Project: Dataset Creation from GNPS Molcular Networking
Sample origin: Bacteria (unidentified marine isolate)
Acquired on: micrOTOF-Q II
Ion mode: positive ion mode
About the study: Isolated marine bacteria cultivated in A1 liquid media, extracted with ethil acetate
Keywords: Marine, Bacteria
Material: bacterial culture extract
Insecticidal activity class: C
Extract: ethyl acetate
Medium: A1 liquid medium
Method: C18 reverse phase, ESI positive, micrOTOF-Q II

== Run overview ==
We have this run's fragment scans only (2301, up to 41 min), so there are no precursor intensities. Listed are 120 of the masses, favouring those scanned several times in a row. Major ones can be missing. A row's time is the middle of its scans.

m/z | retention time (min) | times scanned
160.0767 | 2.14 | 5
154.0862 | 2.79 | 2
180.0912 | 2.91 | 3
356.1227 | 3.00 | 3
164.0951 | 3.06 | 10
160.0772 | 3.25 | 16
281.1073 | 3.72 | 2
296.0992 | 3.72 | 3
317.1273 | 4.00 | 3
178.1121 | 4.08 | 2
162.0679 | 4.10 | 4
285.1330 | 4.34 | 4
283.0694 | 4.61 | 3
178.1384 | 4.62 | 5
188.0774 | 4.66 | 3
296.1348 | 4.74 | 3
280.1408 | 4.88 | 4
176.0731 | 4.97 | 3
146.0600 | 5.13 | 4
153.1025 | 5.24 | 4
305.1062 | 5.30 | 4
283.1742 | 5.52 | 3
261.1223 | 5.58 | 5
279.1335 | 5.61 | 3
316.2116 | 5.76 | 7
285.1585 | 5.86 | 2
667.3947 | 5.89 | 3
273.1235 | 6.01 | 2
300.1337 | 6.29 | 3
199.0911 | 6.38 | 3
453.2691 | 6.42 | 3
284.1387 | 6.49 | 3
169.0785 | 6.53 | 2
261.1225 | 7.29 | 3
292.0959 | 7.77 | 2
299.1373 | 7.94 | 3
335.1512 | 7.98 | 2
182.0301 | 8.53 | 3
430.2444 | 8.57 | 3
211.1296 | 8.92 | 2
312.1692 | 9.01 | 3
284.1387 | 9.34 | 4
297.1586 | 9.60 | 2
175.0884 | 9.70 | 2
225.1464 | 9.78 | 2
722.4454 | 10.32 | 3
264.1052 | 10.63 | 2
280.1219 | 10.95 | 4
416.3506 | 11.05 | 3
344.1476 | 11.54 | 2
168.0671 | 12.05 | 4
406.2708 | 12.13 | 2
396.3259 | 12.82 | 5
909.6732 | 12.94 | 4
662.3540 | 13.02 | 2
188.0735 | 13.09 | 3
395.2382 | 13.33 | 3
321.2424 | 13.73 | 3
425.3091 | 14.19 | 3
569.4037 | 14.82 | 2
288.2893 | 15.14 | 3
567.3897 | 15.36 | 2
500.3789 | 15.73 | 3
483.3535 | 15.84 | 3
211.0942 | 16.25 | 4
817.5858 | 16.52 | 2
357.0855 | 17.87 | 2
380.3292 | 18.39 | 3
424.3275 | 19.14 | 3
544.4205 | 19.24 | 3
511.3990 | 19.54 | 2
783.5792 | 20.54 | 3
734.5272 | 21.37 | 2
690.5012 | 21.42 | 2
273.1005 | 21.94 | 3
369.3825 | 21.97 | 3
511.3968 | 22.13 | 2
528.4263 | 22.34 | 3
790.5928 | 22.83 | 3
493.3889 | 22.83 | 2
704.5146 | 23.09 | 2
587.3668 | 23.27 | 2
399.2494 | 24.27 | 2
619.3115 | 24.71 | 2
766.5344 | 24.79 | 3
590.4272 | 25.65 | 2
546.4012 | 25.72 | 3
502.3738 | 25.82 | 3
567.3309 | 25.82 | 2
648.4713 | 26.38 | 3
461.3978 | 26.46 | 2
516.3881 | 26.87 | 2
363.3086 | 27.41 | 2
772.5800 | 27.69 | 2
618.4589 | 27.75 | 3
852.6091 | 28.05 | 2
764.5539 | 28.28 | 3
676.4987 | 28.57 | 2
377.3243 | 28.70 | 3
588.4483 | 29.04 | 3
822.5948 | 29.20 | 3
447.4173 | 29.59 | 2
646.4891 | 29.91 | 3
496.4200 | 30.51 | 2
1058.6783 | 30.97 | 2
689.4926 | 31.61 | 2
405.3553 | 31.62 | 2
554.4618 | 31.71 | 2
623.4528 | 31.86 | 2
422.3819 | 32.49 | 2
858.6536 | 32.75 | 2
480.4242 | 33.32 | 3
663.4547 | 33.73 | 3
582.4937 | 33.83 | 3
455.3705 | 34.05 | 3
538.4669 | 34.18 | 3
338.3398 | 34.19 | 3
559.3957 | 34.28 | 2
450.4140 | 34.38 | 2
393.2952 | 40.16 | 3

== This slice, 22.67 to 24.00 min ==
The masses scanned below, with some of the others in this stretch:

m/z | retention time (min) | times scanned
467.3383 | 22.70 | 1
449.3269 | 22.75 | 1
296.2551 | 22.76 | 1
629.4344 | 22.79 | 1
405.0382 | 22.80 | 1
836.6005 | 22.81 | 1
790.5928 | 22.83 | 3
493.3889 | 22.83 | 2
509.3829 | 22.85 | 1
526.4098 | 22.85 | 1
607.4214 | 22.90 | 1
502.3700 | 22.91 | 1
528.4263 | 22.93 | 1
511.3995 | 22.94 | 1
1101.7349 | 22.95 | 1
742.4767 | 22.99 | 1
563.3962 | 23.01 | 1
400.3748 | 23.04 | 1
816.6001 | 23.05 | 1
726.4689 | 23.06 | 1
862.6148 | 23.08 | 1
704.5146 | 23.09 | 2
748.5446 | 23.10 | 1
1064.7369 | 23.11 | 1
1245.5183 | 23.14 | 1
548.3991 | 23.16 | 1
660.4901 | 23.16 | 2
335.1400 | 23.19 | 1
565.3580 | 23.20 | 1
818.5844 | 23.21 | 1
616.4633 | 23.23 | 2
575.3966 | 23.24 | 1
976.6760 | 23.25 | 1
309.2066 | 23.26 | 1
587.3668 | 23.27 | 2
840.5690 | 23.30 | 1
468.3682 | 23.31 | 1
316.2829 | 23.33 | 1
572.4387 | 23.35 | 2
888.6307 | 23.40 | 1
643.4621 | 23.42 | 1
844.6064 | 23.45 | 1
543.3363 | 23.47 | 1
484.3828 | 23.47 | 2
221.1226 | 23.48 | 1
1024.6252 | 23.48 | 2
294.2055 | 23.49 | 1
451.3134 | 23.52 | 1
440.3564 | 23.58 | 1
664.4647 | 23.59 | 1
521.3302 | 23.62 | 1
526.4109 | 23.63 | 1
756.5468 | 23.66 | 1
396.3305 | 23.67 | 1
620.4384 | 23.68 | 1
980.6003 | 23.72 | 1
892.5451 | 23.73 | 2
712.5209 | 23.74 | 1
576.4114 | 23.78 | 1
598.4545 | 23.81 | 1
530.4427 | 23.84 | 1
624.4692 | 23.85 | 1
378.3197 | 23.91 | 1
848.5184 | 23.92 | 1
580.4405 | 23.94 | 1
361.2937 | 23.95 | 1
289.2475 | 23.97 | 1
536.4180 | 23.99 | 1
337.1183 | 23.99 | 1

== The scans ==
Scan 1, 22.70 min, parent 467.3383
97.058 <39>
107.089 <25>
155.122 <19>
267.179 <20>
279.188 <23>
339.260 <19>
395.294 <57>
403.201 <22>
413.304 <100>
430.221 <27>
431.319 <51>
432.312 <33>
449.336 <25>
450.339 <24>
Ion formula probably C27H47O6+. Much of the strong signal is not assigned to this ion.

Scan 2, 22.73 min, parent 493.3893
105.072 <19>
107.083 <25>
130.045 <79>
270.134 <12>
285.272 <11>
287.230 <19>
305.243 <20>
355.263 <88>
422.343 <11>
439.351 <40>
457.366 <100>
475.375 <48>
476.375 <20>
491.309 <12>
Ion formula probably C30H53O5+. Much of the strong signal is not assigned to this ion.

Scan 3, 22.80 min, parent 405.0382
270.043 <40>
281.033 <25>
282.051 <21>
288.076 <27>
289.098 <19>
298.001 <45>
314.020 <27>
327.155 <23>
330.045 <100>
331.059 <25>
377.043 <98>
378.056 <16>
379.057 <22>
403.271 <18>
Losses from the precursor: CO to 377.043.

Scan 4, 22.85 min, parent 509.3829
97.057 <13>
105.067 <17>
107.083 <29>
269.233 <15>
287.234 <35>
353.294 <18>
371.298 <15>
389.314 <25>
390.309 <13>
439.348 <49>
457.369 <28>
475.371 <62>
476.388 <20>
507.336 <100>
Ion formula probably C30H53O6+. Much of the strong signal is not assigned to this ion.

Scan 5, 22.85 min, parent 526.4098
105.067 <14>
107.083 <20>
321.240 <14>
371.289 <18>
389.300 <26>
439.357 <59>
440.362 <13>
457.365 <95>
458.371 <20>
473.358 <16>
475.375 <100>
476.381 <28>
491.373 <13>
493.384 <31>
Ion formula probably C30H56NO6+.

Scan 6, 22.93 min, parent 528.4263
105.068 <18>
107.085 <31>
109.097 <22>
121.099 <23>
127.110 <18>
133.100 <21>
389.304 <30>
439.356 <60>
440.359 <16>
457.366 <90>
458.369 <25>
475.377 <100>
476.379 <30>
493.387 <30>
Likely formula C30H54O6 ([M+NH4]+, ion C30H58NO6+).
Peak assignments:
  105.068 = C8H9+
  107.085 = C8H11+
  121.099 = C9H13+
  127.110 = C8H15O+
  133.100 = C10H13+
  439.356 = C30H47O2+
  457.366 = C30H49O3+
  475.377 = C30H51O4+
  493.387 = C30H53O5+

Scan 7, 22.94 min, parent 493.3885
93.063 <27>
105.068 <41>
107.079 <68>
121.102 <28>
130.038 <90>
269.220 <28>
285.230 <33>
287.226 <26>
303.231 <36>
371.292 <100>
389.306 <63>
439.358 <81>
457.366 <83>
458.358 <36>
Ion formula probably C30H53O5+. The call may need more than this one scan. Much of the strong signal is not assigned to this ion.

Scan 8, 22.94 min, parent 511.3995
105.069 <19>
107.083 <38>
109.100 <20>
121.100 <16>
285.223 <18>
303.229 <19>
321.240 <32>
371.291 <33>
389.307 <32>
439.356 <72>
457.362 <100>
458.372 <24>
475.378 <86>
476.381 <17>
Comes out with scan 6, and the two masses fit one molecule, C30H54O6, as [M+NH4]+ there and [M+H]+ here. The ion is then C30H55O6+.
Peak assignments:
  105.069 = C8H9+
  107.083 = C8H11+
  109.100 = C8H13+
  121.100 = C9H13+
  321.240 = C20H33O3+
  439.356 = C30H47O2+
  457.362 = C30H49O3+
  475.378 = C30H51O4+

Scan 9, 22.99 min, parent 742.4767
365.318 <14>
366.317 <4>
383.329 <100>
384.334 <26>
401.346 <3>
Likely formula C39H64O12 ([M+NH4]+, ion C39H68NO12+).
Peak assignments:
  365.318 = C27H41+
  366.317 = C26H40N+
  383.329 = C27H43O+
Candidates for C39H64O12 [M+NH4]+, with the chance of each:
  24% 1-Hydroxyvitamin D3 cellobioside, C=C1C(=CC=C2CCCC3(C)C2CCC3C(C)CCCC(C)C)CC(OC2OC(CO)C(OC3OC(CO)C(O)C(O)C3O)C(O)C2O)CC1O
  76% not listed

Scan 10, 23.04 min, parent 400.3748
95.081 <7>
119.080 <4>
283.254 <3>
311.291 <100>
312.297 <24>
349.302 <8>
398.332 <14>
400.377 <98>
Ion formula probably C24H50NO3+. This scan alone may not settle the call.
Peak assignments:
  311.291 = C20H39O2+
  400.377 = C24H50NO3+ precursor

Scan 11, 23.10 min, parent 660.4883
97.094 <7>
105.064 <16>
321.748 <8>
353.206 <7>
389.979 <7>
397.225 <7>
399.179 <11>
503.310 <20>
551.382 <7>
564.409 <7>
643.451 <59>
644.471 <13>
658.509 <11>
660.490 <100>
Ion formula probably C32H70NO12+. This scan alone may not settle the call.

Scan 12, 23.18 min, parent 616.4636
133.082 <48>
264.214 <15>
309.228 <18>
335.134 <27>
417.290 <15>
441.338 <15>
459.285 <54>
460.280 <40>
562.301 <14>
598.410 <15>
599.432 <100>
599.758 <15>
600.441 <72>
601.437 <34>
The ion is C30H66NO11+. This scan alone may not settle the call.

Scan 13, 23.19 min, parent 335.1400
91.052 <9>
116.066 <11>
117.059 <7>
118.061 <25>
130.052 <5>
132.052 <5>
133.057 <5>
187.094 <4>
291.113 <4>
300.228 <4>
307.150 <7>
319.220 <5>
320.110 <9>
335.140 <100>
Ion formula probably C20H19N2O3+. This scan alone may not settle the call.

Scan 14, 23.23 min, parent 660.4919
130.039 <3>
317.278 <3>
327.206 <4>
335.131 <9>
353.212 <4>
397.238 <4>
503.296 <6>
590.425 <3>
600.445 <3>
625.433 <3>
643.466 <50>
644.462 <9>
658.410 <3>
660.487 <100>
[M+NH4]+ of C32H66O12; a weak lead is CCCCCCCCCCOCCOCCOCCOCCOCCOCCOCCOCCOCCOCCOCCO or something close to it. Likely class: Organooxygen compounds. This scan alone may not settle the call.
Peak assignments:
  327.206 = C25H27+
  335.131 = C14H23O9+
  590.425 = C31H60NO9+
  643.466 = C32H67O12+
  644.462 = C31H66NO12+
  660.487 = C32H70NO12+ precursor

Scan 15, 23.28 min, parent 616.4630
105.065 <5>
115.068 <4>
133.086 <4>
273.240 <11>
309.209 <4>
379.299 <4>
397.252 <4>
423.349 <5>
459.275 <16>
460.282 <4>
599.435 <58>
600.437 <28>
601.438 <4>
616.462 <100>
Likely formula C30H62O11 ([M+NH4]+, ion C30H66NO11+). This scan alone may not settle the call.
Peak assignments:
  133.086 = C6H13O3+
  273.240 = C16H33O3+
  379.299 = C20H43O6+
  459.275 = C20H43O11+
  599.435 = C30H63O11+
  616.462 = C30H66NO11+ precursor
Candidates for C30H62O11 [M+NH4]+, with the chance of each:
  43% CCCCCCCCCCOCCOCCOCCOCCOCCOCCOCCOCCOCCOCCO
  57% not listed

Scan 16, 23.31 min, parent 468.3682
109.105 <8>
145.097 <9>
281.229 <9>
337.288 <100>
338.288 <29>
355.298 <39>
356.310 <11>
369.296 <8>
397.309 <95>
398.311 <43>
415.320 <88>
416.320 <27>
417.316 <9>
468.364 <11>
The ion is C27H50NO5+.
Peak assignments:
  337.288 = C25H37+
  355.298 = C25H39O+
  356.310 = C21H42NO3+
  369.296 = C22H41O4+
  397.309 = C27H41O2+
  415.320 = C27H43O3+
  468.364 = C27H50NO5+ precursor

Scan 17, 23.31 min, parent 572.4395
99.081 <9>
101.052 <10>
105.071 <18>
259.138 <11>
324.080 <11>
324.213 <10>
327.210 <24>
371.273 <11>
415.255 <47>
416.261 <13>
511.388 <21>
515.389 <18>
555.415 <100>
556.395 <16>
The ion is C28H62NO10+. This scan alone may not settle the call.

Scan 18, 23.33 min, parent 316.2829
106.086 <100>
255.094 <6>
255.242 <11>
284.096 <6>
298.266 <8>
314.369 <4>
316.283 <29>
Ion formula probably C18H38NO3+. This scan alone may not settle the call.
Peak assignments:
  106.086 = C4H12NO2+
  316.283 = C18H38NO3+ precursor

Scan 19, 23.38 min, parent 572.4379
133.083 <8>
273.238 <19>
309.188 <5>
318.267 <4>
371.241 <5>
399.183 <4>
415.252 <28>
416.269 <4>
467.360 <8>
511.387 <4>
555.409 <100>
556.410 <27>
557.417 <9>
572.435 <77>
Likely formula C28H58O10 ([M+NH4]+, ion C28H62NO10+).
Peak assignments:
  273.238 = C16H33O3+
  309.188 = C14H29O7+
  415.252 = C18H39O10+
  467.360 = C24H51O8+
  511.387 = C26H55O9+
  555.409 = C28H59O10+
  572.435 = C28H62NO10+ precursor
Candidates for C28H58O10 [M+NH4]+, with the chance of each:
  49% CCCCCCCCCCOCCOCCOCCOCCOCCOCCOCCOCCOCCO
  4% CC(C)CCCCCCCOCCOCCOCCOCCOCCOCCOCCOCCOCCO
  47% not listed

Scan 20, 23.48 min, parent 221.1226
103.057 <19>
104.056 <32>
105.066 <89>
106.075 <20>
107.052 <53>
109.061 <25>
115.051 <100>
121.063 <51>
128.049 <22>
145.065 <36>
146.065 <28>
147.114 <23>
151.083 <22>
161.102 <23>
Losses from the precursor: C2H4O2 to 161.102.

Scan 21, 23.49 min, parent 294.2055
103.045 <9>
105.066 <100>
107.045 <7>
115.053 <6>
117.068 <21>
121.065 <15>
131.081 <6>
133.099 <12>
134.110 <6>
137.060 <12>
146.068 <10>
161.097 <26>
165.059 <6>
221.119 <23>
The ion is C17H28NO3+.

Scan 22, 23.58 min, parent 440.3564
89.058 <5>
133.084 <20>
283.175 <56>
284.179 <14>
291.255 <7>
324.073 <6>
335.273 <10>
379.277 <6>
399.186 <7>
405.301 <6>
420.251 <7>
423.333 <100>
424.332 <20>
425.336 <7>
Ion formula probably C22H50NO7+. This scan alone may not settle the call.
Peak assignments:
  89.058 = C4H9O2+
  133.084 = C6H13O3+
  283.175 = C12H27O7+
  423.333 = C22H47O7+
Candidates for C22H46O7 [M+NH4]+, with the chance of each:
  38% CCCCCCCCCCOCCOCCOCCOCCOCCOCCO
  3% CC(C)CCCCCCCOCCOCCOCCOCCOCCOCCO
  59% not listed

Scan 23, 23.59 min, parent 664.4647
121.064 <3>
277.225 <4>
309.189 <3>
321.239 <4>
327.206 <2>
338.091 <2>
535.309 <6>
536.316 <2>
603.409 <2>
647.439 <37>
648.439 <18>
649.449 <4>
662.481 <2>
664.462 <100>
Likely formula C34H62O11 ([M+NH4]+, ion C34H66NO11+). This scan alone may not settle the call.
Peak assignments:
  121.064 = C8H9O+
  309.189 = C14H29O7+
  321.239 = C20H33O3+
  327.206 = C25H27+
  535.309 = C26H47O11+
  603.409 = C32H59O10+
  647.439 = C34H63O11+
  664.462 = C34H66NO11+ precursor
Candidates for C34H62O11 [M+NH4]+, with the chance of each:
  39% Oxtoxynol-10, CC(C)(C)CC(C)(C)c1ccc(OCCOCCOCCOCCOCCOCCOCCOCCOCCOCCO)cc1
  6% CCCCCC(C)(C)c1ccc(OCCOCCOCCOCCOCCOCCOCCOCCOCCOCCO)cc1
  4% CCCCCCCCc1ccc(OCCOCCOCCOCCOCCOCCOCCOCCOCCOCCO)cc1
  3% CCCCCCCCc1ccccc1OCCOCCOCCOCCOCCOCCOCCOCCOCCOCCO
  48% not listed

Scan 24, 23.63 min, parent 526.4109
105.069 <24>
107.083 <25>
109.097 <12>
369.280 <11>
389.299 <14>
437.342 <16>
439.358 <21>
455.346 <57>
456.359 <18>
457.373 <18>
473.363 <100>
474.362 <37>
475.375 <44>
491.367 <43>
Ion formula probably C30H56NO6+.
Peak assignments:
  105.069 = C8H9+
  437.342 = C30H45O2+
  455.346 = C30H47O3+
  473.363 = C30H49O4+
  491.367 = C30H51O5+

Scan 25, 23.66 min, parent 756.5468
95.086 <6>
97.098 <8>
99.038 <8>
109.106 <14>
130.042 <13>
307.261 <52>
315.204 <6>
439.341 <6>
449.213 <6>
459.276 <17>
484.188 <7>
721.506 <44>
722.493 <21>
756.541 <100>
Losses from the precursor: H2O + NH3 to 721.506. Low-mass fragments fit 95.086 C7H11+.

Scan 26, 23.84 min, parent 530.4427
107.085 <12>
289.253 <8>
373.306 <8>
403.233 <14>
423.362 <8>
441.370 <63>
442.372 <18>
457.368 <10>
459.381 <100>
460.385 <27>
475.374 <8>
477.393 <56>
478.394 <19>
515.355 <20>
Ion formula probably C30H60NO6+.
Peak assignments:
  107.085 = C8H11+
  289.253 = C20H33O+
  441.370 = C30H49O2+
  459.381 = C30H51O3+
  477.393 = C30H53O4+

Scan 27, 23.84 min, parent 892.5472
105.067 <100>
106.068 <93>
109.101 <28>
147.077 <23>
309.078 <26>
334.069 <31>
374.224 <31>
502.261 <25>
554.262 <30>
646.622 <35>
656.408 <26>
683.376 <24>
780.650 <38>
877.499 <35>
Low-mass fragments fit 109.101 C8H13+.

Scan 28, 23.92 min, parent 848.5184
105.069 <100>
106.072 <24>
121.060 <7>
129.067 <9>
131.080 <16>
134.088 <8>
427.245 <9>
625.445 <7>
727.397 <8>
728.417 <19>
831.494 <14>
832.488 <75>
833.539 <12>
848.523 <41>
Losses from the precursor: NH3 to 831.494.

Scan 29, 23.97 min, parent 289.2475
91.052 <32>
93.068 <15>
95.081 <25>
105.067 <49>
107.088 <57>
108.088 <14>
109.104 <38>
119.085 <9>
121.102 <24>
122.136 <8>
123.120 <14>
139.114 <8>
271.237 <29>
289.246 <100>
Losses from the precursor: H2O to 271.237.

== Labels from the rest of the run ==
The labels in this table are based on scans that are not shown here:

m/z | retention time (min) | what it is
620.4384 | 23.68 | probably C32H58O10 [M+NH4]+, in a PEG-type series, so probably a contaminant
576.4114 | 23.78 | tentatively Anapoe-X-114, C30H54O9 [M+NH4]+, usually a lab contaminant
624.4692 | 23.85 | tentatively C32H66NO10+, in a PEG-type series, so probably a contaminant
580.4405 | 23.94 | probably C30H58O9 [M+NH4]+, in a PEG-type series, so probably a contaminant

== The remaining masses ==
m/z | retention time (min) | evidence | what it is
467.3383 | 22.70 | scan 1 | tentatively C27H47O6+ (the spectrum may be mixed)
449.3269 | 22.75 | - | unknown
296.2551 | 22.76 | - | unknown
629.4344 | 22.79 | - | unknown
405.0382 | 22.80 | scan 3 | unknown
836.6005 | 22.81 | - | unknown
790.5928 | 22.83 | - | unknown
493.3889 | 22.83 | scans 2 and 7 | tentatively C30H53O5+ (the spectrum may be mixed)
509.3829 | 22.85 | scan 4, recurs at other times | tentatively C30H53O6+ (the spectrum may be mixed) (perhaps background, or a peak's tail)
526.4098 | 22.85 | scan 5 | tentatively C30H56NO6+
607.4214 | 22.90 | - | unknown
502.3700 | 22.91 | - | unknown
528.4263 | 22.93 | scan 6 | probably C30H54O6 [M+NH4]+
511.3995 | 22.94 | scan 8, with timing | probably [M+H]+ of the molecule that gives 528.4263 (C30H54O6)
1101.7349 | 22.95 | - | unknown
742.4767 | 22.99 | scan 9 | probably C39H64O12 [M+NH4]+
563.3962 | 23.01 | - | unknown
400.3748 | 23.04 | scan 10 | tentatively C24H50NO3+
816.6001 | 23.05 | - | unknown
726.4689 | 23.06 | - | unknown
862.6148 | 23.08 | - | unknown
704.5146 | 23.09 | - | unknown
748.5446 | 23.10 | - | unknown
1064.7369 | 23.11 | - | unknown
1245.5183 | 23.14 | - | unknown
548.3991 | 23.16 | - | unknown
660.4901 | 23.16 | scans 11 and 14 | tentatively CCCCCCCCCCOCCOCCOCCOCCOCCOCCOCCOCCOCCOCCOCCO or an isomer, C32H66O12 [M+NH4]+, usually a lab contaminant
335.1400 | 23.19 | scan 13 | tentatively C20H19N2O3+
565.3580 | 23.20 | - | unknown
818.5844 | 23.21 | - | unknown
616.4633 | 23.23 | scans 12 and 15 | probably C30H62O11 [M+NH4]+
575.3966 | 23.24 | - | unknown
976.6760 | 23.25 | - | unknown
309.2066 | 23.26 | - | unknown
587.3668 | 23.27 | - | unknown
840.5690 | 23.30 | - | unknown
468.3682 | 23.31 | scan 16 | C27H50NO5+
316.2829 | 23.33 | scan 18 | tentatively C18H38NO3+
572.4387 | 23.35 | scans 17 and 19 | probably C28H58O10 [M+NH4]+
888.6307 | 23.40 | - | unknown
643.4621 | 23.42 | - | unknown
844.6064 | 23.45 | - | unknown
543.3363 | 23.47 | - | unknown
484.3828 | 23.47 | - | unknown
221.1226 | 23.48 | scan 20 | unknown
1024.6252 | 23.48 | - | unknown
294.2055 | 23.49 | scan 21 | probably C17H28NO3+
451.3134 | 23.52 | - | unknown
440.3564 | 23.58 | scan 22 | tentatively C22H50NO7+
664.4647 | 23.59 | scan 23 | probably C34H62O11 [M+NH4]+
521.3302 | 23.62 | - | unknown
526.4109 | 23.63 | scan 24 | tentatively C30H56NO6+
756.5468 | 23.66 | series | likely an ethoxylated polymer, in a series 44.026 Da apart in neutral mass
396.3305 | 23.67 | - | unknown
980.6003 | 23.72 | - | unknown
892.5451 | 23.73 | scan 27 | unknown
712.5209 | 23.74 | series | likely an ethoxylated polymer, in a series 44.026 Da apart in neutral mass
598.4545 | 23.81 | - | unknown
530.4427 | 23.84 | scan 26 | tentatively C30H60NO6+
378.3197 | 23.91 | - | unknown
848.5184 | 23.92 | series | likely an ethoxylated polymer, in a series 44.026 Da apart in neutral mass
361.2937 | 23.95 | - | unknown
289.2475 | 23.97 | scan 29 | unknown
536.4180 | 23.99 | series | likely an ethoxylated polymer, in a series 44.026 Da apart in neutral mass
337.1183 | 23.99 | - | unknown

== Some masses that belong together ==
- At 22.93 min, 2 masses probably come from one molecule, C30H54O6: 528.4263 [M+NH4]+ and 511.3995 [M+H]+.